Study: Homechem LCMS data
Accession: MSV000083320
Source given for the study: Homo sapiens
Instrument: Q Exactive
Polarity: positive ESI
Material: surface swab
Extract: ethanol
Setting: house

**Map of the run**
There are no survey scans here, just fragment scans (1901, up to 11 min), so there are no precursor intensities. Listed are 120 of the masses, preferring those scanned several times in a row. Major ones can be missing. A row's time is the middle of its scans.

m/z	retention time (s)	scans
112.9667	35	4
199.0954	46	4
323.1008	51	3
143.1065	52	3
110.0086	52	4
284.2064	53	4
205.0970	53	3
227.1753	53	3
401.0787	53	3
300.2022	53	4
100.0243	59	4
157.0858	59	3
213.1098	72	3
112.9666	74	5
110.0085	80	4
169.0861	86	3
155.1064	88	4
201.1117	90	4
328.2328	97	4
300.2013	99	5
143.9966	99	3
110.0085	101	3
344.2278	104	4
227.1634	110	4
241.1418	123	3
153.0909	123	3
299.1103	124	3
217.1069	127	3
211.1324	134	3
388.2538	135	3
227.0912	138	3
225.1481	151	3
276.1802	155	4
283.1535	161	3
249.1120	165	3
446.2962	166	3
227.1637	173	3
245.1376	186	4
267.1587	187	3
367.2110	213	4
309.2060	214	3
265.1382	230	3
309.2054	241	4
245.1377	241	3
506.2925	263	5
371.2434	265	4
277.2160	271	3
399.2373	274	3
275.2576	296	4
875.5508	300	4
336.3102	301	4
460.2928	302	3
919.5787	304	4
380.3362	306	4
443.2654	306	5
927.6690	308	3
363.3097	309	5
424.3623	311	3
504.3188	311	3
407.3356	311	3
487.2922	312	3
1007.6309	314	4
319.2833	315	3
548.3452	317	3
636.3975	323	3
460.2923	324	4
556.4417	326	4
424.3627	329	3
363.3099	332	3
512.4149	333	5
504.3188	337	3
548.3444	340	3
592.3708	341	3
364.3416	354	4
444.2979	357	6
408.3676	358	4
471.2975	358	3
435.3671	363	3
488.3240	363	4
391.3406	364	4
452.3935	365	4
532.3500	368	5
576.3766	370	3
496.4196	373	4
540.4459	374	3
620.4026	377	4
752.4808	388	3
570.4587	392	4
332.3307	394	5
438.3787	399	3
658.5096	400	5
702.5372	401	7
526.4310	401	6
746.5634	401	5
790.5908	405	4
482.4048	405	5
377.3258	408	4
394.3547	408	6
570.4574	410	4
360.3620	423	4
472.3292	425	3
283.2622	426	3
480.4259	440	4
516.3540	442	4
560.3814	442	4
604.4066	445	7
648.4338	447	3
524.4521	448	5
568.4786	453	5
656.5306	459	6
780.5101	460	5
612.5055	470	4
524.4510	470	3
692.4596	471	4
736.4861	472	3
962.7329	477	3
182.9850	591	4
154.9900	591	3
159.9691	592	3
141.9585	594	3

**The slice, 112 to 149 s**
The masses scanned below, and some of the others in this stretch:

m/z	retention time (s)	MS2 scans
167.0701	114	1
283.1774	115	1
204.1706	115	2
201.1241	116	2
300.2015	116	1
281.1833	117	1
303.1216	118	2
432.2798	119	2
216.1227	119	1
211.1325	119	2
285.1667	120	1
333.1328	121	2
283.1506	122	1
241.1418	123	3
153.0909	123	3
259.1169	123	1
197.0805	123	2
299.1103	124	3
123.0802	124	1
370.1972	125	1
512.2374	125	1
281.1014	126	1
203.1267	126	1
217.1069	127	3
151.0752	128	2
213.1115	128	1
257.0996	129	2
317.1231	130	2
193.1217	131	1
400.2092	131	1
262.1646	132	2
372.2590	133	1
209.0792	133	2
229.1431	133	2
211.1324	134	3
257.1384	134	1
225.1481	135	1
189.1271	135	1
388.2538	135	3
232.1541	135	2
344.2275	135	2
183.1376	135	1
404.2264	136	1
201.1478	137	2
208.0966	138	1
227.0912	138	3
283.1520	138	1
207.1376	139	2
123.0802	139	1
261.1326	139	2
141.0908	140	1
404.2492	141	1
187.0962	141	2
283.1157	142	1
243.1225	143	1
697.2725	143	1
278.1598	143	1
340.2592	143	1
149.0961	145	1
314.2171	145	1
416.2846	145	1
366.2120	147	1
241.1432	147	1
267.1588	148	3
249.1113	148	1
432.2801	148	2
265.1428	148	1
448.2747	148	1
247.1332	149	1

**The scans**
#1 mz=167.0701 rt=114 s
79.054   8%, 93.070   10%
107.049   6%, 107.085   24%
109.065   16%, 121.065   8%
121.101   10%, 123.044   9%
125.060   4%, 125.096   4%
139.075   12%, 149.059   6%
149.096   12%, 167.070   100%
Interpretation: Peaks explained: 139.075 C8H11O2+, 109.065 C7H9O+. The ion is C9H11O3+. Confidence 1.00.

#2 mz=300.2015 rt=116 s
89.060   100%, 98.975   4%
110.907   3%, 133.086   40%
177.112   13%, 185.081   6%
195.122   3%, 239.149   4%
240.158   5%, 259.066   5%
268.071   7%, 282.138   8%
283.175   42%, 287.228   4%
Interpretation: Assigned product ions: 283.175 C12H27O7+, 89.060 C4H9O2+. Best structure, with high confidence: Hexaethylene glycol, OCCOCCOCCOCCOCCOCCO (C12H26O7, [M+NH4]+). Confidence 0.93. Likely class: Organooxygen compounds.
Structure candidates for C12H26O7 [M+NH4]+, most likely first: Hexaethylene glycol, OCCOCCOCCOCCOCCOCCO, p=0.93; other, p=0.07

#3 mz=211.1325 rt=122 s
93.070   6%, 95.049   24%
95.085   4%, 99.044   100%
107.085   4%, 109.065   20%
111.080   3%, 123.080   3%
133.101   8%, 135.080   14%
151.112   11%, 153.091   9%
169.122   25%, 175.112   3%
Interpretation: The ion is C12H19O3+. Confidence 1.00.

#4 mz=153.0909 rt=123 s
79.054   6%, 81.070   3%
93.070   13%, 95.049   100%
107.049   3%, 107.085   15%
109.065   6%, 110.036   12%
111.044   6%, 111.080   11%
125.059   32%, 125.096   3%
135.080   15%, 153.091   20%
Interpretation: Peaks explained: 135.080 C9H11O+, 125.059 C7H9O2+, 111.080 C7H11O+, 107.085 C8H11+, 95.049 C6H7O+, 93.070 C7H9+. The ion is C9H13O2+. Confidence 1.00.
Structure candidates for C9H12O2 [M+H]+, most likely first: 4-(5-methyl-2-furanyl)-2-butanone, CC(=O)CCc1ccc(C)o1, p=0.09; 4-(2'-furyl-5'-methyl)-butan-2-one, CC(=O)CCCc1ccco1, p=0.06; other, p=0.85

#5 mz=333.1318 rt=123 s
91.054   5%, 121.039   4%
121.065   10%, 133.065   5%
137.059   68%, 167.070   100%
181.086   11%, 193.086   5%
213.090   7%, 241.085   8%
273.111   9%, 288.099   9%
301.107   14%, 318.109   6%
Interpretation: Assigned product ions: 167.070 C9H11O3+, 137.059 C8H9O2+. The ion is C18H21O6+. Confidence 1.00.

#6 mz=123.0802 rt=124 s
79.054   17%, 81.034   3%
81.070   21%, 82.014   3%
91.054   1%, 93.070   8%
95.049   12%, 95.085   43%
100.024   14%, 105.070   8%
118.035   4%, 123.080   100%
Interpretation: Peaks explained: 95.085 C7H11+, 81.070 C6H9+, 79.054 C6H7+. The ion is C8H11O+. Confidence 1.00.

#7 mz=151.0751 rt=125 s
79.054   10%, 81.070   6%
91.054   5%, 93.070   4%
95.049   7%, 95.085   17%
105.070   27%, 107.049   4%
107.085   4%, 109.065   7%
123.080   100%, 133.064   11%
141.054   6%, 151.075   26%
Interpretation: Fragment formulas: 123.080 C8H11O+, 105.070 C8H9+, 95.085 C7H11+. The ion is C9H11O2+. Possibly formed in the source. Confidence 1.00.

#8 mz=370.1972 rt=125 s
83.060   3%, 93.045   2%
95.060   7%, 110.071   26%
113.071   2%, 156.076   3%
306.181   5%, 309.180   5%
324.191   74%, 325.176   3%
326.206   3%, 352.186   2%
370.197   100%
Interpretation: Fragment formulas: 326.206 C16H28N3O4+, 324.191 C16H26N3O4+, 110.071 C5H8N3+, 95.060 C5H7N2+. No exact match. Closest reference: a known compound, O=C(O)C(Cc1cnc[nH]1)NC1CCCC1 ([M+H]+ 224.1394), shifted by +146.0579 (+C6H10O4). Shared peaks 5, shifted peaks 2. Likely C17H27N3O6, observed as [M+H]+. The scaffold is a hypothesis.

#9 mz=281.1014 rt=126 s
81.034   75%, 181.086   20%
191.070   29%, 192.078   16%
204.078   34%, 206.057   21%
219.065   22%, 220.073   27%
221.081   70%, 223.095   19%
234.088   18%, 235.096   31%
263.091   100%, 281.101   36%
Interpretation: Assigned product ions: 263.091 C14H15O5+, 221.081 C12H13O4+, 81.034 C5H5O+. The ion is C14H17O6+. Confidence 0.99.

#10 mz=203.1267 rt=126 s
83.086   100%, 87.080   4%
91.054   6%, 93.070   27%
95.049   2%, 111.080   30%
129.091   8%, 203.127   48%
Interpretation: Fragments: 129.091 C7H13O2+, 111.080 C7H11O+, 93.070 C7H9+, 91.054 C7H7+, 87.080 C5H11O+, 83.086 C6H11+. The ion is C10H19O4+. Confidence 0.99.

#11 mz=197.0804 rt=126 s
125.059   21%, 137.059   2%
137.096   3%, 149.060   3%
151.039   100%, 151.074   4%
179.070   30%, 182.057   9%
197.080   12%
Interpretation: Fragments: 179.070 C10H11O3+, 151.039 C8H7O3+, 125.059 C7H9O2+. The ion is C10H13O4+. Confidence 1.00. Likely class: Organooxygen compounds.

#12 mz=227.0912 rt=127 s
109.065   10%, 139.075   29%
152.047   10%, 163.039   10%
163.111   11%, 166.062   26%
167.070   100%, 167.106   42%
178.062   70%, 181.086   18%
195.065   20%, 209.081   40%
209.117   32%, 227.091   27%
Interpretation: Assigned ions: 209.081 C11H13O4+, 195.065 C10H11O4+, 167.070 C9H11O3+, 139.075 C8H11O2+. The ion is C11H15O5+. Confidence 1.00.

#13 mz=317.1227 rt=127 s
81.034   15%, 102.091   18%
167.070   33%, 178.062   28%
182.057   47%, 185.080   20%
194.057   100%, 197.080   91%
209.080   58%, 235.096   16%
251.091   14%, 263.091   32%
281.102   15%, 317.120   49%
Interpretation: Assigned ions: 209.080 C11H13O4+, 197.080 C10H13O4+, 167.070 C9H11O3+. Ion C14H21O8+, likely [M+H]+ of C14H20O8; structure open. Confidence 0.97.

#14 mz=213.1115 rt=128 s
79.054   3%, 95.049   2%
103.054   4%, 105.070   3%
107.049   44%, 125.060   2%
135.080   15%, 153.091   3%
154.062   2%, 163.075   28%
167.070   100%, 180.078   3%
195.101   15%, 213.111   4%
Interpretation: Assigned product ions: 167.070 C9H11O3+, 163.075 C10H11O2+, 107.049 C7H7O+. The ion is C11H17O4+. Confidence 1.00. Likely class: Phenols.

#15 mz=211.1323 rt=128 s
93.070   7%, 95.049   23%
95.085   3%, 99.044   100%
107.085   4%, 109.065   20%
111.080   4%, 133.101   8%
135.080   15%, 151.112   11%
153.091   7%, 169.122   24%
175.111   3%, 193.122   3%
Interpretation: Assigned product ions: 169.122 C10H17O2+, 109.065 C7H9O+, 99.044 C5H7O2+, 95.049 C6H7O+. The ion is C12H19O3+. Confidence 1.00.

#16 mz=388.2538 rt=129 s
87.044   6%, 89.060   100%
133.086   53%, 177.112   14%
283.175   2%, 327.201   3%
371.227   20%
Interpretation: Assigned ions: 371.227 C16H35O9+, 177.112 C8H17O4+, 133.086 C6H13O3+, 89.060 C4H9O2+, 87.044 C4H7O2+. Best structure, with high confidence: Octaethylene glycol, OCCOCCOCCOCCOCCOCCOCCOCCO (C16H34O9, [M+NH4]+). Confidence 0.91. Likely class: Organooxygen compounds.
Structure candidates for C16H34O9 [M+NH4]+, most likely first: Octaethylene glycol, OCCOCCOCCOCCOCCOCCOCCOCCO, p=0.91; other, p=0.09

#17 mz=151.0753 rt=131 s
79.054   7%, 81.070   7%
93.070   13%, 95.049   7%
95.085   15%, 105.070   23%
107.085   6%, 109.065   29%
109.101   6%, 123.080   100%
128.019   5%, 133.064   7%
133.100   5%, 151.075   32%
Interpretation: Assigned ions: 123.080 C8H11O+, 109.065 C7H9O+, 105.070 C8H9+, 95.085 C7H11+. The ion is C9H11O2+. Possibly formed in the source. Confidence 1.00.

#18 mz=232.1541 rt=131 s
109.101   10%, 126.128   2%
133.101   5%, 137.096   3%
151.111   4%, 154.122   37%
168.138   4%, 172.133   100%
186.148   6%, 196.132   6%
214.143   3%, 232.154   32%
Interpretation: The ion is C11H22NO4+. Confidence 1.00.

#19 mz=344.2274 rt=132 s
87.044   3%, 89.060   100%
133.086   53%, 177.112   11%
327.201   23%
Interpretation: Best structure, with high confidence: heptaethylene glycol, OCCOCCOCCOCCOCCOCCOCCO (C14H30O8, [M+NH4]+). Confidence 0.96. Likely class: Organooxygen compounds.
Structure candidates for C14H30O8 [M+NH4]+, most likely first: heptaethylene glycol, OCCOCCOCCOCCOCCOCCOCCO, p=0.96; other, p=0.04

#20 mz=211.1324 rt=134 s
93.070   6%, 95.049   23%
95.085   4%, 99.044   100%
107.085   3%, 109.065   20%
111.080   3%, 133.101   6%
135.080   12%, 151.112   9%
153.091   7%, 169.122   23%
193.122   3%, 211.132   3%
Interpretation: The ion is C12H19O3+. Confidence 1.00.

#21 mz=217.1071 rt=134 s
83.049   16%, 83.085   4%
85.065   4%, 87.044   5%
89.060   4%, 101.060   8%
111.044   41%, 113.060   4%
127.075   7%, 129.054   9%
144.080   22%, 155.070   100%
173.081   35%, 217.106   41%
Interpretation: Assigned product ions: 173.081 C8H13O4+, 155.070 C8H11O3+, 111.044 C6H7O2+. The ion is C10H17O5+. Confidence 0.99.

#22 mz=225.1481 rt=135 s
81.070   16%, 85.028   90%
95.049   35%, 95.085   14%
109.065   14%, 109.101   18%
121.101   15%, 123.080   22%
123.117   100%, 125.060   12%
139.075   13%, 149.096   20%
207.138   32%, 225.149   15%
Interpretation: Fragments: 123.117 C9H15+, 85.028 C4H5O2+. The ion is C13H21O3+. Confidence 1.00.

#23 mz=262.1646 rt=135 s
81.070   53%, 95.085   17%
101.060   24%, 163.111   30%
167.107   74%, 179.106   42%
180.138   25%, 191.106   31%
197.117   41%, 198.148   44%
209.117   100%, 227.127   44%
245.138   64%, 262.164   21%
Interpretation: Peaks explained: 245.138 C12H21O5+, 227.127 C12H19O4+, 209.117 C12H17O3+, 198.148 C11H20NO2+, 167.107 C10H15O2+, 81.070 C6H9+. The ion is C12H24NO5+. Confidence 1.00.

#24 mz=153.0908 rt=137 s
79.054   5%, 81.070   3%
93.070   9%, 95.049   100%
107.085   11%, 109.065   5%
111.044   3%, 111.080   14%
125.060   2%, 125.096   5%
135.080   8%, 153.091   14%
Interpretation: Fragments: 111.080 C7H11O+, 107.085 C8H11+, 95.049 C6H7O+. The ion is C9H13O2+. Confidence 1.00.

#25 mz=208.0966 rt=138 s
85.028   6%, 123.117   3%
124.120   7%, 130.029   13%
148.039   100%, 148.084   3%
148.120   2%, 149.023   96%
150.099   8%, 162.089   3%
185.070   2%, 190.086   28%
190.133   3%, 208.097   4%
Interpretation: Assigned product ions: 190.086 C11H12NO2+, 149.023 C8H5O3+, 148.039 C8H6NO2+, 85.028 C4H5O2+. Ion C11H14NO3+, likely [M+H]+ of C11H13NO3; structure open. Confidence 0.95. Likely class: Benzene and substituted derivatives.
Structure candidates for C11H13NO3 [M+H]+, most likely first: 2-(propylcarbamoyl)benzoic acid, CCCNC(=O)c1ccccc1C(=O)O, p=0.45; other, p=0.55

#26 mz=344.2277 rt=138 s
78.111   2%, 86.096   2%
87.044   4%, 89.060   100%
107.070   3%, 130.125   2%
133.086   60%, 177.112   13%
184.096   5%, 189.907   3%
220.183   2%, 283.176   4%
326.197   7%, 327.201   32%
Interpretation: Best structure, with high confidence: heptaethylene glycol, OCCOCCOCCOCCOCCOCCOCCO (C14H30O8, [M+NH4]+). Confidence 0.95. Likely class: Organooxygen compounds.
Structure candidates for C14H30O8 [M+NH4]+, most likely first: heptaethylene glycol, OCCOCCOCCOCCOCCOCCOCCO, p=0.95; other, p=0.05

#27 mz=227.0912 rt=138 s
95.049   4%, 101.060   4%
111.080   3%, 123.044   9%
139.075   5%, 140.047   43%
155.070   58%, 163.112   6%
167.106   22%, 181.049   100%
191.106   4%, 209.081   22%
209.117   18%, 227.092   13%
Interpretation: Peaks explained: 209.081 C11H13O4+, 181.049 C9H9O4+, 155.070 C8H11O3+, 139.075 C8H11O2+, 123.044 C7H7O2+, 101.060 C5H9O2+. Ion C11H15O5+, likely [M+H]+ of C11H14O5; structure open. Confidence 0.98. Likely class: Organooxygen compounds.
Structure candidates for C11H14O5 [M+H]+, most likely first: COc1cc(C(=O)CCO)cc(OC)c1O, p=0.40; other, p=0.60

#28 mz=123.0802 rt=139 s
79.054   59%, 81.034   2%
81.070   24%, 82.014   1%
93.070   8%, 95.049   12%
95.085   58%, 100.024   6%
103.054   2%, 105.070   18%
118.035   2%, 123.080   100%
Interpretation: Assigned ions: 105.070 C8H9+, 95.085 C7H11+, 95.049 C6H7O+, 93.070 C7H9+, 81.070 C6H9+, 79.054 C6H7+. The ion is C8H11O+. Confidence 1.00.

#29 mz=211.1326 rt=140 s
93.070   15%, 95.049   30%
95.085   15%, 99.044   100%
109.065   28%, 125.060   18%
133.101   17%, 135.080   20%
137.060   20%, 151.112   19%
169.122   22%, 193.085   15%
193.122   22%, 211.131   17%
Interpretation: Fragments: 193.122 C12H17O2+, 169.122 C10H17O2+, 137.060 C8H9O2+, 109.065 C7H9O+, 99.044 C5H7O2+, 95.049 C6H7O+. The ion is C12H19O3+. Confidence 1.00.

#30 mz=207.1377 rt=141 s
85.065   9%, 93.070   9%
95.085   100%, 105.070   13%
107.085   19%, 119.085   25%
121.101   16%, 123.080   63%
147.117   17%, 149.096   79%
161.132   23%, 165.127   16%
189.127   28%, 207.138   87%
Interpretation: Assigned product ions: 189.127 C13H17O+, 149.096 C10H13O+, 123.080 C8H11O+, 95.085 C7H11+. The ion is C13H19O2+. Confidence 1.00.

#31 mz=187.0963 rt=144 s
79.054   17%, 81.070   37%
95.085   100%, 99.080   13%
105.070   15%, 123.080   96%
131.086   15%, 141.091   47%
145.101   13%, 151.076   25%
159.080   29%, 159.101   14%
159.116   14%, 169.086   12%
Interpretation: Assigned ions: 123.080 C8H11O+, 95.085 C7H11+. Ion C9H15O4+, likely [M+H]+ of C9H14O4; structure open. Confidence 0.84.

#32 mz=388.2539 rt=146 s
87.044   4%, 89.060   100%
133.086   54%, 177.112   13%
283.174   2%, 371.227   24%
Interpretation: Fragment formulas: 371.227 C16H35O9+, 177.112 C8H17O4+, 133.086 C6H13O3+, 89.060 C4H9O2+. Best structure, with high confidence: Octaethylene glycol, OCCOCCOCCOCCOCCOCCOCCOCCO (C16H34O9, [M+NH4]+). Confidence 0.91. Likely class: Organooxygen compounds.
Structure candidates for C16H34O9 [M+NH4]+, most likely first: Octaethylene glycol, OCCOCCOCCOCCOCCOCCOCCOCCO, p=0.91; other, p=0.09

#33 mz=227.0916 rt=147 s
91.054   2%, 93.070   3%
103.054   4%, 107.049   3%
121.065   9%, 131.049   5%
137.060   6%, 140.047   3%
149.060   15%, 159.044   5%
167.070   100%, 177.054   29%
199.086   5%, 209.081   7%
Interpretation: Fragment formulas: 177.054 C10H9O3+, 167.070 C9H11O3+, 149.060 C9H9O2+, 121.065 C8H9O+. Ion C11H15O5+, likely [M+H]+ of C11H14O5; structure open. Confidence 0.98.

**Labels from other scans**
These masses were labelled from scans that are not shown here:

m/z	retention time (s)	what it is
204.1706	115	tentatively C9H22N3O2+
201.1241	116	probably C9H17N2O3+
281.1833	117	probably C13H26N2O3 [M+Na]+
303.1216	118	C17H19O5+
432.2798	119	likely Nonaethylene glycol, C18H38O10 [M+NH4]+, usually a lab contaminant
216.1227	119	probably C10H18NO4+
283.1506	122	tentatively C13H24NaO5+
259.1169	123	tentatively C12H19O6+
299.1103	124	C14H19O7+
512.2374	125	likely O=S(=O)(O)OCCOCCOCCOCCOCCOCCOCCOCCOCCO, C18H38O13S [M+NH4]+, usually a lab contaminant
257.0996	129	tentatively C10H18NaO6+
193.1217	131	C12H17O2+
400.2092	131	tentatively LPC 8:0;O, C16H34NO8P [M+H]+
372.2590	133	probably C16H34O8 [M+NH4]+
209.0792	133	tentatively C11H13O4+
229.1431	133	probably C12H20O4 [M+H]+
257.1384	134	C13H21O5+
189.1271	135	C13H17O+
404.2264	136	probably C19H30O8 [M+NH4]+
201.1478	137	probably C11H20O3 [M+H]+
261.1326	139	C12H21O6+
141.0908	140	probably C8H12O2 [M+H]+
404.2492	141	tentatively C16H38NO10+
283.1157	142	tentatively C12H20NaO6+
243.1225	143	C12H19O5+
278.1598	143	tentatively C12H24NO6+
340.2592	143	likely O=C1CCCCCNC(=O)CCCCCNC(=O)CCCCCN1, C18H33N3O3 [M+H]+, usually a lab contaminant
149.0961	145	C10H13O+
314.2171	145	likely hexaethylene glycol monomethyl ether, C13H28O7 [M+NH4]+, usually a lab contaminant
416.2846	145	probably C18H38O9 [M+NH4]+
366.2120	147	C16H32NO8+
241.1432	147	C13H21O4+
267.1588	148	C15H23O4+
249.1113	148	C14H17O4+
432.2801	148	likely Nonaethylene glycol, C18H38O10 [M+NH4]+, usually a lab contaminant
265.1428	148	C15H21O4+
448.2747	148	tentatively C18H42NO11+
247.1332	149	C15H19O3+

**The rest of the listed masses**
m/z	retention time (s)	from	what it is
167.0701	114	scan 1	C9H11O3+
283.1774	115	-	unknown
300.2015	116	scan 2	Hexaethylene glycol, C12H26O7 [M+NH4]+, usually a lab contaminant
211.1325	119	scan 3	C12H19O3+
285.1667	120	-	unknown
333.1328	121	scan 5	C18H21O6+
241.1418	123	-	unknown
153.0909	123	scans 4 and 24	C9H13O2+
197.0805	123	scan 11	C10H13O4+
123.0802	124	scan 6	C8H11O+
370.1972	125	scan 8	probably C17H27N3O6 [M+H]+
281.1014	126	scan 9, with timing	probably [M+H-2H2O]+ of the molecule that gives 317.1231 (C14H20O8)
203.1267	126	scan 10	C10H19O4+
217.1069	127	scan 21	C10H17O5+
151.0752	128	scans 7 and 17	C9H11O2+
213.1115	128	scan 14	C11H17O4+
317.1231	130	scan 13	probably C14H20O8 [M+H]+
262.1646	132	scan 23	C12H24NO5+
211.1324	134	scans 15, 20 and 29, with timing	probably [M+H-H2O]+ of the molecule that gives 229.1431 (C12H20O4)
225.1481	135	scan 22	C13H21O3+
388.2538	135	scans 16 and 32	Octaethylene glycol, C16H34O9 [M+NH4]+, usually a lab contaminant
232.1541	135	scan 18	C11H22NO4+
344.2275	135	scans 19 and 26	heptaethylene glycol, C14H30O8 [M+NH4]+, usually a lab contaminant
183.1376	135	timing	probably [M+H-H2O]+ of the molecule that gives 201.1478 (C11H20O3)
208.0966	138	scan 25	probably C11H13NO3 [M+H]+
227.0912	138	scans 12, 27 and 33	probably C11H14O5 [M+H]+
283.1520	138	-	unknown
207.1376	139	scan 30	C13H19O2+
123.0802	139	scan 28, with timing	probably [M+H-H2O]+ of the molecule that gives 141.0908 (C8H12O2)
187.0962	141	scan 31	probably C9H14O4 [M+H]+
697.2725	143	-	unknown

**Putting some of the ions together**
- At 130 s, 2 masses probably come from one molecule, C14H20O8: 317.1231 [M+H]+ and 281.1014 [M+H-2H2O]+.
- At 133 s, 2 masses probably come from one molecule, C12H20O4: 229.1431 [M+H]+ and 211.1324 [M+H-H2O]+.
- At 137 s, 2 masses probably come from one molecule, C11H20O3: 201.1478 [M+H]+ and 183.1376 [M+H-H2O]+.
- At 140 s, 2 masses probably come from one molecule, C8H12O2: 141.0908 [M+H]+ and 123.0802 [M+H-H2O]+.